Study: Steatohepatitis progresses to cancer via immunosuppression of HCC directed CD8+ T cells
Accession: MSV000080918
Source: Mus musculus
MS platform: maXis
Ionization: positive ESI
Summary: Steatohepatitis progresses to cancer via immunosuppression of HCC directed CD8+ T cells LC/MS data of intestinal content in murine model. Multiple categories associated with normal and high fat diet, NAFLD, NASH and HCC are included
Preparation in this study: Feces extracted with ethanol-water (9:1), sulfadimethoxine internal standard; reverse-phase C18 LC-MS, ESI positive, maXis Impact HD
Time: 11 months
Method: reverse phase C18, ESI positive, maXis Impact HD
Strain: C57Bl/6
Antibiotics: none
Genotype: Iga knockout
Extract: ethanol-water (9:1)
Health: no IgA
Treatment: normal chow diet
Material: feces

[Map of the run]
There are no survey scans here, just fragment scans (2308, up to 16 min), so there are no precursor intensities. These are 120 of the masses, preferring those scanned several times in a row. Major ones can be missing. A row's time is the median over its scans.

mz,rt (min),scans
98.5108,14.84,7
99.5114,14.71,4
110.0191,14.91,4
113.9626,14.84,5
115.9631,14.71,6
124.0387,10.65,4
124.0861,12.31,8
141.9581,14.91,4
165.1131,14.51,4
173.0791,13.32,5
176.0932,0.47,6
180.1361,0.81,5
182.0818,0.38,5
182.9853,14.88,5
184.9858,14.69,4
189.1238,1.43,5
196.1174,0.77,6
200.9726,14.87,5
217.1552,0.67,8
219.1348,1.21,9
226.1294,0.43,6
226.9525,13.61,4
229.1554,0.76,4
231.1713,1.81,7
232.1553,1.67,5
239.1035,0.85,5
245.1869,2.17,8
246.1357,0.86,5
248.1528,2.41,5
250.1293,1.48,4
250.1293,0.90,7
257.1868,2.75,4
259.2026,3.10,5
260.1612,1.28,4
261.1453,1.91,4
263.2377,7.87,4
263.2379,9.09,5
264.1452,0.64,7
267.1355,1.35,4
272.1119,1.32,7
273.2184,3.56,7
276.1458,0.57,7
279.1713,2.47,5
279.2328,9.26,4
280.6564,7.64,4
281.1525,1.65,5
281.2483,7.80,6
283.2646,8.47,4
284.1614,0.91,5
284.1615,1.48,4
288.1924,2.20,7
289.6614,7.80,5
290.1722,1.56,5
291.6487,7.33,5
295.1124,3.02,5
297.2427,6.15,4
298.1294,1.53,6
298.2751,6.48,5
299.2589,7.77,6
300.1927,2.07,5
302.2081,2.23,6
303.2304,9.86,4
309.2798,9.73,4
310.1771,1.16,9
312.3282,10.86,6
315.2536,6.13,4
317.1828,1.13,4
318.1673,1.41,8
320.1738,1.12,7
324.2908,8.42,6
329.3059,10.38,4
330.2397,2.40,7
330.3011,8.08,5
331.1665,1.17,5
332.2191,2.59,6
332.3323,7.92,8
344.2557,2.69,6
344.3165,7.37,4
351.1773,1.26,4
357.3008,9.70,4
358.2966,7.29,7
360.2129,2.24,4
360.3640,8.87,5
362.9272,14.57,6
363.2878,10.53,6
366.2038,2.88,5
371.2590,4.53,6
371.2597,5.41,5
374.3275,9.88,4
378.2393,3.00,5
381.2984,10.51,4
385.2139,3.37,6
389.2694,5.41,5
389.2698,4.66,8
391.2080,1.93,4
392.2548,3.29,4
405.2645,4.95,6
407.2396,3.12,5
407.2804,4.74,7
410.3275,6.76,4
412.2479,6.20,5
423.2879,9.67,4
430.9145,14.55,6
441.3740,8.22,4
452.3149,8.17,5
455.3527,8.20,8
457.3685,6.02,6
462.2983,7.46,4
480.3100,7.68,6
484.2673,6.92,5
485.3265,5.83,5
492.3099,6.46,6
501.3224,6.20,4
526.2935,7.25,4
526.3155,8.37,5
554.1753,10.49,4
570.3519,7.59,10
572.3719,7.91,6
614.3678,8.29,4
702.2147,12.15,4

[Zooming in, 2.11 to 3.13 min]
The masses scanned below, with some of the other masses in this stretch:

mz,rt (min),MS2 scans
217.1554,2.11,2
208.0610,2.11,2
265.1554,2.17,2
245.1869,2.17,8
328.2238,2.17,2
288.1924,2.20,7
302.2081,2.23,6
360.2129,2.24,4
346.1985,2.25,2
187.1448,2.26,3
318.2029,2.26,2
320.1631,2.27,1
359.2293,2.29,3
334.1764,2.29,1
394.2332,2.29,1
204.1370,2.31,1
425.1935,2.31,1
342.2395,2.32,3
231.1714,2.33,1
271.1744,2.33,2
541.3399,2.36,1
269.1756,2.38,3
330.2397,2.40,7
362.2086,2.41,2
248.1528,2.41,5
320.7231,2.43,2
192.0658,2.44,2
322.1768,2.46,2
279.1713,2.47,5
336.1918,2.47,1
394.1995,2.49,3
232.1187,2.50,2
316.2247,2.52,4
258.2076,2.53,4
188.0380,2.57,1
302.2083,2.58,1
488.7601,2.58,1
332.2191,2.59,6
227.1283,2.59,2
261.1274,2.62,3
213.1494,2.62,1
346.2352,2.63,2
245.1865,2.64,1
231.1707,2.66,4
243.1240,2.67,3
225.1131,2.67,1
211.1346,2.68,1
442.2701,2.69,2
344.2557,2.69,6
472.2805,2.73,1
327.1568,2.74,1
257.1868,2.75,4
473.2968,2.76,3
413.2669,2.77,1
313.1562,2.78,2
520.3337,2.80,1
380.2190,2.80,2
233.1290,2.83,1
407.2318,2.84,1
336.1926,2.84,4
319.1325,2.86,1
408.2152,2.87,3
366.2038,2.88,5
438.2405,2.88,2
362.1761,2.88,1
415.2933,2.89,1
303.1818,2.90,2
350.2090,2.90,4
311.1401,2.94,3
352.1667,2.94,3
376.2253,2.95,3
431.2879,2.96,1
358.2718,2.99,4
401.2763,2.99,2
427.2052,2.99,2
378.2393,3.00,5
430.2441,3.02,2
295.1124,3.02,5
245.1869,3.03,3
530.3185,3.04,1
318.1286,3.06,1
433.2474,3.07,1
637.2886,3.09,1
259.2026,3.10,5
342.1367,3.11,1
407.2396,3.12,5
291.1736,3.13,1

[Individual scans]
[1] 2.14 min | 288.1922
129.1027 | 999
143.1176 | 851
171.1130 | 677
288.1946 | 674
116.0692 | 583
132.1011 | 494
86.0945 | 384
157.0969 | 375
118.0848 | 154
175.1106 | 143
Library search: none. Formula candidates: C13H26N3O4+ 0.80. If right, neutral C13H25N3O4, [M+H]+. If C13H26N3O4+: peaks explained: 175.1106 C12H15O+, 171.1130 C8H15N2O2+, 157.0969 C7H13N2O2+, 143.1176 C7H15N2O+, 132.1011 C6H14NO2+, 129.1027 C6H13N2O+.

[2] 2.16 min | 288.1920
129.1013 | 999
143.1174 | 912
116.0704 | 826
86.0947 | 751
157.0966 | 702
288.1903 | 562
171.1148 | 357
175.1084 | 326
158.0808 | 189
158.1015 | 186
Ion C13H26N3O4+, likely [M+H]+ of C13H25N3O4; structure open.
Peak formulas, by exact mass:
- 288.1903 C13H26N3O4+ (precursor)
- 175.1084 C7H15N2O3+
- 158.0808 C7H12NO3+
- 157.0966 C7H13N2O2+
- 143.1174 C7H15N2O+
- 129.1013 C6H13N2O+
- 116.0704 C5H10NO2+
Chance of each structure for C13H25N3O4 [M+H]+:
- Gly-Ile-Val, CCC(C)C(NC(=O)CN)C(=O)NC(C(=O)O)C(C)C (0.17)
- Gly-Leu-Val, CC(C)CC(NC(=O)CN)C(=O)NC(C(=O)O)C(C)C (0.09)
- Gly-Val-Ile, CCC(C)C(NC(=O)C(NC(=O)CN)C(C)C)C(=O)O (0.03)
- none of these (0.71)

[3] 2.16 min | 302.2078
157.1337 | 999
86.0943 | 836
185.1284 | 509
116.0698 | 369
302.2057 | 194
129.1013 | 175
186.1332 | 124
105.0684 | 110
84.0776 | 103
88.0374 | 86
Ion C14H28N3O4+, likely [M+H]+ of C14H27N3O4; structure open. This scan alone may not settle the call.
Peak formulas, by exact mass:
- 302.2057 C14H28N3O4+ (precursor)
- 185.1284 C9H17N2O2+
- 157.1337 C8H17N2O+
- 129.1013 C6H13N2O+
- 116.0698 C5H10NO2+
Chance of each structure for C14H27N3O4 [M+H]+:
- Ala-Leu-Val, CC(C)CC(NC(=O)C(C)N)C(=O)NC(C(=O)O)C(C)C (0.16)
- Ala-Ile-Val, CCC(C)C(NC(=O)C(C)N)C(=O)NC(C(=O)O)C(C)C (0.08)
- Ala-Val-Leu, CC(C)CC(NC(=O)C(NC(=O)C(C)N)C(C)C)C(=O)O (0.03)
- none of these (0.73)

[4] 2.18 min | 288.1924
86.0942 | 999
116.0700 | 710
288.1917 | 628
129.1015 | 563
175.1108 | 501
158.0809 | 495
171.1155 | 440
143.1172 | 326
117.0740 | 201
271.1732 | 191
Ion C13H26N3O4+, likely [M+H]+ of C13H25N3O4; structure open. This scan alone may not settle the call.
Peak formulas, by exact mass:
- 288.1917 C13H26N3O4+ (precursor)
- 175.1108 C12H15O+
- 158.0809 C7H12NO3+
- 143.1172 C7H15N2O+
- 129.1015 C6H13N2O+
- 116.0700 C5H10NO2+
Chance of each structure for C13H25N3O4 [M+H]+:
- Gly-Ile-Val, CCC(C)C(NC(=O)CN)C(=O)NC(C(=O)O)C(C)C (0.12)
- Val-Gly-Ile, CCC(C)C(NC(=O)CNC(=O)C(N)C(C)C)C(=O)O (0.07)
- Gly-Val-Ile, CCC(C)C(NC(=O)C(NC(=O)CN)C(C)C)C(=O)O (0.04)
- Ile-Gly-Val, CCC(C)C(N)C(=O)NCC(=O)NC(C(=O)O)C(C)C (0.03)
- Val-Gly-Leu, CC(C)CC(NC(=O)CNC(=O)C(N)C(C)C)C(=O)O (0.03)
- none of these (0.71)

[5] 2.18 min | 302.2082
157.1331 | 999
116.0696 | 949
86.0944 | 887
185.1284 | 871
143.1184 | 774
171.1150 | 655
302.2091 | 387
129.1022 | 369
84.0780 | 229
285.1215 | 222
Ion C14H28N3O4+, likely [M+H]+ of C14H27N3O4; structure open.
Peak formulas, by exact mass:
- 302.2091 C14H28N3O4+ (precursor)
- 185.1284 C9H17N2O2+
- 157.1331 C8H17N2O+
- 143.1184 C7H15N2O+
- 129.1022 C6H13N2O+
- 116.0696 C5H10NO2+
Chance of each structure for C14H27N3O4 [M+H]+:
- Ala-Ile-Val, CCC(C)C(NC(=O)C(C)N)C(=O)NC(C(=O)O)C(C)C (0.06)
- Ala-Leu-Val, CC(C)CC(NC(=O)C(C)N)C(=O)NC(C(=O)O)C(C)C (0.04)
- none of these (0.90)

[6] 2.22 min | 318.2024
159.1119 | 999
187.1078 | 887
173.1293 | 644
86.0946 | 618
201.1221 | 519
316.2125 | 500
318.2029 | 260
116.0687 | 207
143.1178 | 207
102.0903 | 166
Ion C14H28N3O5+, likely [M+H]+ of C14H27N3O5; structure open. Class: Carboxylic acids and derivatives.
Peak formulas, by exact mass:
- 318.2029 C14H28N3O5+ (precursor)
- 201.1221 C9H17N2O3+
- 187.1078 C8H15N2O3+
- 173.1293 C8H17N2O2+
- 159.1119 C7H15N2O2+
- 143.1178 C7H15N2O+
- 102.0903 C5H12NO+

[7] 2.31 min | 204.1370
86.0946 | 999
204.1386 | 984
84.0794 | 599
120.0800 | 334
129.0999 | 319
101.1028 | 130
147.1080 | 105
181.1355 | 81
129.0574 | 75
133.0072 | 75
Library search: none. No confident formula. Small ions: 120.0800 C8H10N+. Possible markers: 120.0800 (phenylalanine immonium).

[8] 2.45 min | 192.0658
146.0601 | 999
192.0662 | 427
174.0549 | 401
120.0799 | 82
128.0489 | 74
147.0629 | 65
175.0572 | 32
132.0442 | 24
The ion is C10H10NO3+. Class: Indoles and derivatives.
Peak formulas, by exact mass:
- 192.0662 C10H10NO3+ (precursor)
- 174.0549 C10H8NO2+ (H2O lost)
- 146.0601 C9H8NO+ (CH2O2 lost)
- 128.0489 C9H6N+ (CH2O2 + H2O lost)
- 120.0799 C8H10N+ (C2O3 lost)

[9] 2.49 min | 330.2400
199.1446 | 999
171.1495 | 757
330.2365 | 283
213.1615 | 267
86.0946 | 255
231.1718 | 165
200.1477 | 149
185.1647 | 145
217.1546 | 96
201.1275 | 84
Ion C16H32N3O4+, likely [M+H]+ of C16H31N3O4; structure open. This scan alone may not settle the call.
Peak formulas, by exact mass:
- 330.2365 C16H32N3O4+ (precursor)
- 231.1718 C14H21N3+•
- 217.1546 C10H21N2O3+
- 201.1275 C14H17O+
- 199.1446 C10H19N2O2+
- 185.1647 C10H21N2O+
- 171.1495 C9H19N2O+
Chance of each structure for C16H31N3O4 [M+H]+:
- Ile-Val-Val, CCC(C)C(N)C(=O)NC(C(=O)NC(C(=O)O)C(C)C)C(C)C (0.07)
- Leu-Val-Val, CC(C)CC(N)C(=O)NC(C(=O)NC(C(=O)O)C(C)C)C(C)C (0.05)
- none of these (0.88)

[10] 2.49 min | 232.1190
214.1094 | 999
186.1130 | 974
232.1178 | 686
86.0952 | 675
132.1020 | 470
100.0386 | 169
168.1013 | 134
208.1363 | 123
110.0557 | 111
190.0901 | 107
Ion C10H18NO5+, likely [M+H]+ of C10H17NO5; structure open.

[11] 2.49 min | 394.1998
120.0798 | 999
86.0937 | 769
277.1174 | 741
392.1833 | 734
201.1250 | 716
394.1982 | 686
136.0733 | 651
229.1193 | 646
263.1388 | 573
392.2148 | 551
[M+H]+ of C19H27N3O6; probably Glu-Val-Phe, CC(C)C(NC(=O)C(N)CCC(=O)O)C(=O)NC(Cc1ccccc1)C(=O)O or a near isomer. This scan alone may not settle the call.
Peak formulas, by exact mass:
- 394.1982 C19H28N3O6+ (precursor)
- 277.1174 C14H17N2O4+
- 263.1388 C14H19N2O3+
- 229.1193 C10H17N2O4+
- 201.1250 C12H15N3+•
- 120.0798 C8H10N+

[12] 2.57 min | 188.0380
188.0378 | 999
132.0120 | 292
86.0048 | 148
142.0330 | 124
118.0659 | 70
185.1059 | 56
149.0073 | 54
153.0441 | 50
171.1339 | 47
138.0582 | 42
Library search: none. No confident formula. Neutral losses: CH2O2 to 142.0330.

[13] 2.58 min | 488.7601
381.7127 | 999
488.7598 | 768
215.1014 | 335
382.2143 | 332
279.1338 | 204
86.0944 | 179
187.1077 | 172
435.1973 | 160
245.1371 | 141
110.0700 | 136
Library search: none. No confident formula.

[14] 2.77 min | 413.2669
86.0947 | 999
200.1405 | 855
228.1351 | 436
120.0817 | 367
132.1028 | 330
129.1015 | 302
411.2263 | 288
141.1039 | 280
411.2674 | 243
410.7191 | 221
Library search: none. No confident formula.

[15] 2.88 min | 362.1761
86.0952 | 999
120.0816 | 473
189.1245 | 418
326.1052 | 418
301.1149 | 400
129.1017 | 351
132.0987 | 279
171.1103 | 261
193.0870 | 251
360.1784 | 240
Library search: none. No confident formula.

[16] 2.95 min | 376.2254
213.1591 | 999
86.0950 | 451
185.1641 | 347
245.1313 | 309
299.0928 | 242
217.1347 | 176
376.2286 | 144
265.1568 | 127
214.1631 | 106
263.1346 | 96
Ion C20H30N3O4+, likely [M+H]+ of C20H29N3O4; structure open. This scan alone may not settle the call.
Peak formulas, by exact mass:
- 245.1313 C19H17+
- 213.1591 C11H21N2O2+
- 185.1641 C10H21N2O+
Chance of each structure for C20H29N3O4 [M+H]+:
- Phe-Pro-Ile, CCC(C)C(NC(=O)C1CCCN1C(=O)C(N)Cc1ccccc1)C(=O)O (0.15)
- Leu-Phe-Pro, CC(C)CC(N)C(=O)NC(Cc1ccccc1)C(=O)N1CCCC1C(=O)O (0.07)
- Ile-Phe-Pro, CCC(C)C(N)C(=O)NC(Cc1ccccc1)C(=O)N1CCCC1C(=O)O (0.04)
- none of these (0.74)

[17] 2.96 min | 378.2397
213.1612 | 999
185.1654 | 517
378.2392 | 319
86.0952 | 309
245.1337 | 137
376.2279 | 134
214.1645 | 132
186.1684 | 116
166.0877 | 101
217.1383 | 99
Tentative composition C20H32N3O4+. This scan alone may not settle the call.

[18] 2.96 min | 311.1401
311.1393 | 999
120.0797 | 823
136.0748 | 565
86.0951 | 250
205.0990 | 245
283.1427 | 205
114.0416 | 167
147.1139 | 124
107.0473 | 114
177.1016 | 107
Ion C18H19N2O3+, likely [M+H]+ of C18H18N2O3; structure open. Class: Carboxylic acids and derivatives.
Peak formulas, by exact mass:
- 311.1393 C18H19N2O3+ (precursor)
- 283.1427 C17H19N2O2+ (CO lost)
- 177.1016 C10H13N2O+
- 136.0748 C8H10NO+
- 120.0797 C8H10N+
Chance of each structure for C18H18N2O3 [M+H]+:
- cyclo(L-Tyr-Phe), O=C1NC(Cc2ccc(O)cc2)C(=O)NC1Cc1ccccc1 (0.38)
- none of these (0.62)

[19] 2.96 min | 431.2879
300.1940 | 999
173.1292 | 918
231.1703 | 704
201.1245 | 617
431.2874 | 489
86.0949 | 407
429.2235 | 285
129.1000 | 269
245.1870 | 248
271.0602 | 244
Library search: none. No confident formula.

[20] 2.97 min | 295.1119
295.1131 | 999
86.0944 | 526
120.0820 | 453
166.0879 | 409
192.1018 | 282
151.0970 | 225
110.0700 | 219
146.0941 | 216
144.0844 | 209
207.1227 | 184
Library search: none. No confident formula.

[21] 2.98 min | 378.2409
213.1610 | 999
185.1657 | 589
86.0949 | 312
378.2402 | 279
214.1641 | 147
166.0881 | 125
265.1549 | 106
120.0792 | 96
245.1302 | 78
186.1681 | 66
Tentative composition C20H32N3O4+. This scan alone may not settle the call.

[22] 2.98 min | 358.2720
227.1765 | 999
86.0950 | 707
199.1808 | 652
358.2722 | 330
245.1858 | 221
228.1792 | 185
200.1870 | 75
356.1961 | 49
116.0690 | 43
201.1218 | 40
The ion is C18H36N3O4+. This scan alone may not settle the call.

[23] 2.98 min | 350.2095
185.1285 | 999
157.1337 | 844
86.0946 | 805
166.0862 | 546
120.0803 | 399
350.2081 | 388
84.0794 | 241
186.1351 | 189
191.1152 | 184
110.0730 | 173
Ion C18H28N3O4+, likely [M+H]+ of C18H27N3O4; structure open.
Peak formulas, by exact mass:
- 350.2081 C18H28N3O4+ (precursor)
- 185.1285 C9H17N2O2+
- 166.0862 C9H12NO2+
- 157.1337 C8H17N2O+
- 120.0803 C8H10N+
Chance of each structure for C18H27N3O4 [M+H]+:
- Leu-Ala-Phe, CC(C)CC(N)C(=O)NC(C)C(=O)NC(Cc1ccccc1)C(=O)O (0.14)
- Ala-Leu-Phe, CC(C)CC(NC(=O)C(C)N)C(=O)NC(Cc1ccccc1)C(=O)O (0.11)
- Ala-Ile-Phe, CCC(C)C(NC(=O)C(C)N)C(=O)NC(Cc1ccccc1)C(=O)O (0.11)
- Ile-Ala-Phe, CCC(C)C(N)C(=O)NC(C)C(=O)NC(Cc1ccccc1)C(=O)O (0.08)
- none of these (0.56)

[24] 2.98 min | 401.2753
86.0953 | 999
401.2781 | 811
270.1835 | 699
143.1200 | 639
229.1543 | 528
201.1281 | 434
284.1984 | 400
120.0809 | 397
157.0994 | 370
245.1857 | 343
The ion is C19H37N4O5+. This scan alone may not settle the call.

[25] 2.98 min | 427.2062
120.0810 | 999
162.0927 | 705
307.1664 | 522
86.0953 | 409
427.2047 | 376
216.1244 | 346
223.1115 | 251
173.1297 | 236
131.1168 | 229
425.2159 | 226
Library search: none. No confident formula. Small ions: 120.0810 C8H10N+. Possible markers: 120.0810 (phenylalanine immonium).

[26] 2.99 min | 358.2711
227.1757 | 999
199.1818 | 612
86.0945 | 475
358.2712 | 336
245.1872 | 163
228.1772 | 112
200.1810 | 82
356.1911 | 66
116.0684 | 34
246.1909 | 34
The ion is C18H36N3O4+. This scan alone may not settle the call.

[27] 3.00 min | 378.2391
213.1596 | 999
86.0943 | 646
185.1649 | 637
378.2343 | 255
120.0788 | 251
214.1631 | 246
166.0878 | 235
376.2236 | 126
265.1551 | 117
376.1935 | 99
Ion C20H32N3O4+, likely [M+H]+ of C20H31N3O4; structure open. Class: Polypeptides.
Peak formulas, by exact mass:
- 378.2343 C20H32N3O4+ (precursor)
- 265.1551 C14H21N2O3+
- 213.1596 C11H21N2O2+
- 185.1649 C10H21N2O+
Chance of each structure for C20H31N3O4 [M+H]+:
- Leu-Val-Phe, CC(C)CC(N)C(=O)NC(C(=O)NC(Cc1ccccc1)C(=O)O)C(C)C (0.15)
- Ile-Val-Phe, CCC(C)C(N)C(=O)NC(C(=O)NC(Cc1ccccc1)C(=O)O)C(C)C (0.08)
- Val-Ile-Phe, CCC(C)C(NC(=O)C(N)C(C)C)C(=O)NC(Cc1ccccc1)C(=O)O (0.05)
- Val-Leu-Phe, CC(C)CC(NC(=O)C(N)C(C)C)C(=O)NC(Cc1ccccc1)C(=O)O (0.04)
- none of these (0.68)

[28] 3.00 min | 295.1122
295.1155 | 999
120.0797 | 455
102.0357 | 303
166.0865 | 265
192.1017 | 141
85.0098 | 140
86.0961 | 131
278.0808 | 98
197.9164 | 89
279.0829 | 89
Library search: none. No confident formula. Small ions: 86.0961 C5H12N+. Possible markers: 86.0961 (leucine or isoleucine immonium).

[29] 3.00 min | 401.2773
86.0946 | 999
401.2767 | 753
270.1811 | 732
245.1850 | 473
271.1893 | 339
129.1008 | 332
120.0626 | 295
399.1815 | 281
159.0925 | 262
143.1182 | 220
The ion is C19H37N4O5+. This scan alone may not settle the call.

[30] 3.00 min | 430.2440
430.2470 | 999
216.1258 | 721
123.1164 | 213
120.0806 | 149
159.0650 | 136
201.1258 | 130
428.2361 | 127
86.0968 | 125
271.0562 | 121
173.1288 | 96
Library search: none. No confident formula. Small ions: 123.1164 C9H15+, 120.0806 C8H10N+, 86.0968 C5H12N+. Possible markers: 120.0806 (phenylalanine immonium), 86.0968 (leucine or isoleucine immonium).

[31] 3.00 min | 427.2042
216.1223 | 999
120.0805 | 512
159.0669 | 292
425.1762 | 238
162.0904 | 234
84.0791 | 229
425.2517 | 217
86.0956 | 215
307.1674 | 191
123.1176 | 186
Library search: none. No confident formula. Small ions: 120.0805 C8H10N+, 86.0956 C5H12N+. Possible markers: 120.0805 (phenylalanine immonium), 86.0956 (leucine or isoleucine immonium).

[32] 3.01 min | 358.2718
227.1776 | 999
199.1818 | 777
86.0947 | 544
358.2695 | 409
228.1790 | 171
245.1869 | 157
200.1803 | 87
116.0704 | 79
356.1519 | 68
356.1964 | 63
The ion is C18H36N3O4+. This scan alone may not settle the call.

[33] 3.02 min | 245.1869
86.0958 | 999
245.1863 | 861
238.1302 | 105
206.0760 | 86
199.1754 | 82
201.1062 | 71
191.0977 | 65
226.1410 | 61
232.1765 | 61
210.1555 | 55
Ion C12H25N2O3+, likely [M+H]+ of C12H24N2O3; structure open. Class: Carboxylic acids and derivatives.
Peak formulas, by exact mass:
- 245.1863 C12H25N2O3+ (precursor)
- 86.0958 C5H12N+
Chance of each structure for C12H24N2O3 [M+H]+:
- Leucylleucine, CC(C)CC(N)C(=O)NC(CC(C)C)C(=O)O (0.26)
- H-Leu-Ile-OH, CCC(C)C(NC(=O)C(N)CC(C)C)C(=O)O (0.09)
- H-Ile-Leu-OH, CCC(C)C(N)C(=O)NC(CC(C)C)C(=O)O (0.03)
- none of these (0.62)

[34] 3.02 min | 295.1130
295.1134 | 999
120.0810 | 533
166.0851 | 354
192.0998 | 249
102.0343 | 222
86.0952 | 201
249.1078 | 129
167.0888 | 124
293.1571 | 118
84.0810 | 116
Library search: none. No confident formula. Neutral losses: CH2O2 to 249.1078. Small ions: 120.0810 C8H10N+, 102.0343 C7H4N+, 84.0810 C5H10N+. Possible markers: 120.0810 (phenylalanine immonium), 84.0810 (lysine or pipecolate immonium).

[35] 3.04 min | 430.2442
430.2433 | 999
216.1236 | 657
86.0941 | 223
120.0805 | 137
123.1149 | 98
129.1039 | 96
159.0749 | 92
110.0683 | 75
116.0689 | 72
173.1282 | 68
Tentatively COC(=O)CCC(=O)OCCN1C(C)(C)CC(OC(=O)CCC(=O)OC)CC1(C)C (C21H35NO8, [M+H]+). Class: Carboxylic acids and derivatives. This scan alone may not settle the call.
Peak formulas, by exact mass:
- 430.2433 C21H36NO8+ (precursor)
- 216.1236 C10H18NO4+
- 120.0805 C8H10N+
Chance of each structure for C21H35NO8 [M+H]+:
- COC(=O)CCC(=O)OCCN1C(C)(C)CC(OC(=O)CCC(=O)OC)CC1(C)C (0.63)
- none of these (0.37)

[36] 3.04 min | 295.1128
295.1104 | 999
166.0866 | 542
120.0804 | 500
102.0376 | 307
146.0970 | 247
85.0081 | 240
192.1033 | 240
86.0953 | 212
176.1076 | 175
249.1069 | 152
Tentative composition C14H19N2O3S+. This scan alone may not settle the call.

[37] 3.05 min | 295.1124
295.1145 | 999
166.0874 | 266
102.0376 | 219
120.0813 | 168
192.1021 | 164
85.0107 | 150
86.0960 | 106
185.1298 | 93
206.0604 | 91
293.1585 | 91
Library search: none. No confident formula. Small ions: 120.0813 C8H10N+, 86.0960 C5H12N+. Possible markers: 120.0813 (phenylalanine immonium), 86.0960 (leucine or isoleucine immonium).

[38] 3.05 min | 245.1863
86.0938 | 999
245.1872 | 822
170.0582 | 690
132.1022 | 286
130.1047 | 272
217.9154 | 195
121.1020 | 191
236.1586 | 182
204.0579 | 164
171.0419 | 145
The ion is C12H25N2O3+. This scan alone may not settle the call. Some main peaks are unassigned, so the spectrum may be mixed.

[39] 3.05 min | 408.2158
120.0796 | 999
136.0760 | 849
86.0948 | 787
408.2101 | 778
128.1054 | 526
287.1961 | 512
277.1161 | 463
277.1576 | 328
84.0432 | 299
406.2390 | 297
Tentative composition C20H30N3O6+. This scan alone may not settle the call.

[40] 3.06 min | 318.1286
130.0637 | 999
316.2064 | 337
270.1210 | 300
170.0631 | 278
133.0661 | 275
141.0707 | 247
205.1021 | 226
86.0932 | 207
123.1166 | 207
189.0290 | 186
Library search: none. No confident formula. Small ions: 123.1166 C9H15+.

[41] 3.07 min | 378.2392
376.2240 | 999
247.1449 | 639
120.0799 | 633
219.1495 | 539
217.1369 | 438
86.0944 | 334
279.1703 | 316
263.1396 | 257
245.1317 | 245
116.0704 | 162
The ion is C20H32N3O4+. Class: Polypeptides.
Peak formulas, by exact mass:
- 279.1703 C15H23N2O3+ (C5H9NO lost)
- 263.1396 C14H19N2O3+
- 247.1449 C14H19N2O2+
- 245.1317 C19H17+
- 219.1495 C13H19N2O+
- 120.0799 C8H10N+
- 116.0704 C5H10NO2+

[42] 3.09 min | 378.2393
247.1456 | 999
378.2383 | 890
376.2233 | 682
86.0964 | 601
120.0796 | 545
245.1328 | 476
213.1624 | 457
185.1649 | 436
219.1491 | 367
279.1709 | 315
Ion C20H32N3O4+, likely [M+H]+ of C20H31N3O4; structure open. Class: Polypeptides.
Peak formulas, by exact mass:
- 378.2383 C20H32N3O4+ (precursor)
- 279.1709 C15H23N2O3+ (C5H9NO lost)
- 245.1328 C19H17+
- 219.1491 C13H19N2O+
- 213.1624 C16H21+
- 185.1649 C10H21N2O+
- 120.0796 C8H10N+
- 86.0964 C5H12N+

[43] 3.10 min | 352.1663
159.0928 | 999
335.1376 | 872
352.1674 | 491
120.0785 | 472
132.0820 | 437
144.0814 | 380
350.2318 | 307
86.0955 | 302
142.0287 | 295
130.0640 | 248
The ion is C20H22N3O3+.

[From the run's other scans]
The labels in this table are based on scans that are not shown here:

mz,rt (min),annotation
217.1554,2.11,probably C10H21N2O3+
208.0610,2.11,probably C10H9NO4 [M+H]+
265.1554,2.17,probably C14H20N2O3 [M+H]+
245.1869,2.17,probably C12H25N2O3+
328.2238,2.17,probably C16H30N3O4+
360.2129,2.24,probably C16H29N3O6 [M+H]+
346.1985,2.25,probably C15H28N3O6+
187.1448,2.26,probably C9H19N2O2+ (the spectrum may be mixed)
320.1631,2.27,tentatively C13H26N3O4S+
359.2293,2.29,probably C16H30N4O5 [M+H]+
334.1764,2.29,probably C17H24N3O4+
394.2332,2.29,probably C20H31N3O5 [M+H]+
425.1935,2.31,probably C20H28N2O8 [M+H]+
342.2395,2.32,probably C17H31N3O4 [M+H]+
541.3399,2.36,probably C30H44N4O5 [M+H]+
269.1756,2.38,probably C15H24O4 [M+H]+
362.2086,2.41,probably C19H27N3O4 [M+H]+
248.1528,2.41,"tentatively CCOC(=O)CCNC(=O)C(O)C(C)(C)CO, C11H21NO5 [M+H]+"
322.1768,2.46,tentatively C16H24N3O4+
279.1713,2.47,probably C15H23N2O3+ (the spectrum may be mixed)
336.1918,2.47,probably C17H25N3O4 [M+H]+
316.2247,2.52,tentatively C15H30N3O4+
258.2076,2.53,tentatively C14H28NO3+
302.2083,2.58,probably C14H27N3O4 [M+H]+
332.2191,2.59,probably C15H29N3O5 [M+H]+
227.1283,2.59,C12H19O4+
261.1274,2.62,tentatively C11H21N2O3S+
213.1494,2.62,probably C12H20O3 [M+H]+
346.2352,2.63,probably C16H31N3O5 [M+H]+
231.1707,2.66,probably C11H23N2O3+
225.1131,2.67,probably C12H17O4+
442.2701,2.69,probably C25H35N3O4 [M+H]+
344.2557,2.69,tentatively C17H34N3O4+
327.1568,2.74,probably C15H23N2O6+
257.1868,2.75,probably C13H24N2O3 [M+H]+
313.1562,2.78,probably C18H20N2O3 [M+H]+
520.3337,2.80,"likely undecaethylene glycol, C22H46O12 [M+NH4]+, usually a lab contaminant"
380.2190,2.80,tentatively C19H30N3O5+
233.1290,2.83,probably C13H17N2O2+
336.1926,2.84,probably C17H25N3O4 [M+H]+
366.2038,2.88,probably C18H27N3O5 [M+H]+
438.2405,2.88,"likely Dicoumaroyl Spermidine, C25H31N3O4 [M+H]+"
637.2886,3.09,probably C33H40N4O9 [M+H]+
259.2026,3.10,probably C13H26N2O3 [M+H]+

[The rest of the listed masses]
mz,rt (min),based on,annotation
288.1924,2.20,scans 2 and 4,probably C13H25N3O4 [M+H]+
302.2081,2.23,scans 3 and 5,probably C14H27N3O4 [M+H]+
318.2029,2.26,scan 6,probably C14H27N3O5 [M+H]+
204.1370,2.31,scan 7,not assigned
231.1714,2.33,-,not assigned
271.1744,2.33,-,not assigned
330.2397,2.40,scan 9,probably C16H31N3O4 [M+H]+
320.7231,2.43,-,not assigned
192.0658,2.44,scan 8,C10H10NO3+
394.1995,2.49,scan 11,"likely Glu-Val-Phe or an isomer, C19H27N3O6 [M+H]+"
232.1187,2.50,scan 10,probably C10H17NO5 [M+H]+
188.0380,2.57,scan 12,not assigned
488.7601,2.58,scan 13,not assigned
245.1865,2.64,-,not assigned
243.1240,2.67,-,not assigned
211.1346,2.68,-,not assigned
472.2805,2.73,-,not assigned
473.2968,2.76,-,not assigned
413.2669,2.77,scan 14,not assigned
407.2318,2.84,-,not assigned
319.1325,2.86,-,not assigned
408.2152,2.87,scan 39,tentatively C20H30N3O6+
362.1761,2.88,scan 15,not assigned
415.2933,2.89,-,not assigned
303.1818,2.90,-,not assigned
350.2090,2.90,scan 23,probably C18H27N3O4 [M+H]+
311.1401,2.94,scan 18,probably C18H18N2O3 [M+H]+
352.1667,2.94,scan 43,probably C20H22N3O3+
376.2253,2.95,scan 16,probably C20H29N3O4 [M+H]+
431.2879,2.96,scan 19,not assigned
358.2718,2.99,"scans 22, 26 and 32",probably C18H36N3O4+
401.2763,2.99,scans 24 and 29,probably C19H37N4O5+
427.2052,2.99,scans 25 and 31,not assigned
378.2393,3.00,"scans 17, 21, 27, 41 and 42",probably C20H31N3O4 [M+H]+
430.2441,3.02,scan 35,"tentatively COC(=O)CCC(=O)OCCN1C(C)(C)CC(OC(=O)CCC(=O)OC)CC1(C)C, C21H35NO8 [M+H]+, usually a lab contaminant"
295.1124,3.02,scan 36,tentatively C14H19N2O3S+
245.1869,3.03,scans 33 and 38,probably C12H24N2O3 [M+H]+
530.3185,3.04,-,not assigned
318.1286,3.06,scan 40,not assigned
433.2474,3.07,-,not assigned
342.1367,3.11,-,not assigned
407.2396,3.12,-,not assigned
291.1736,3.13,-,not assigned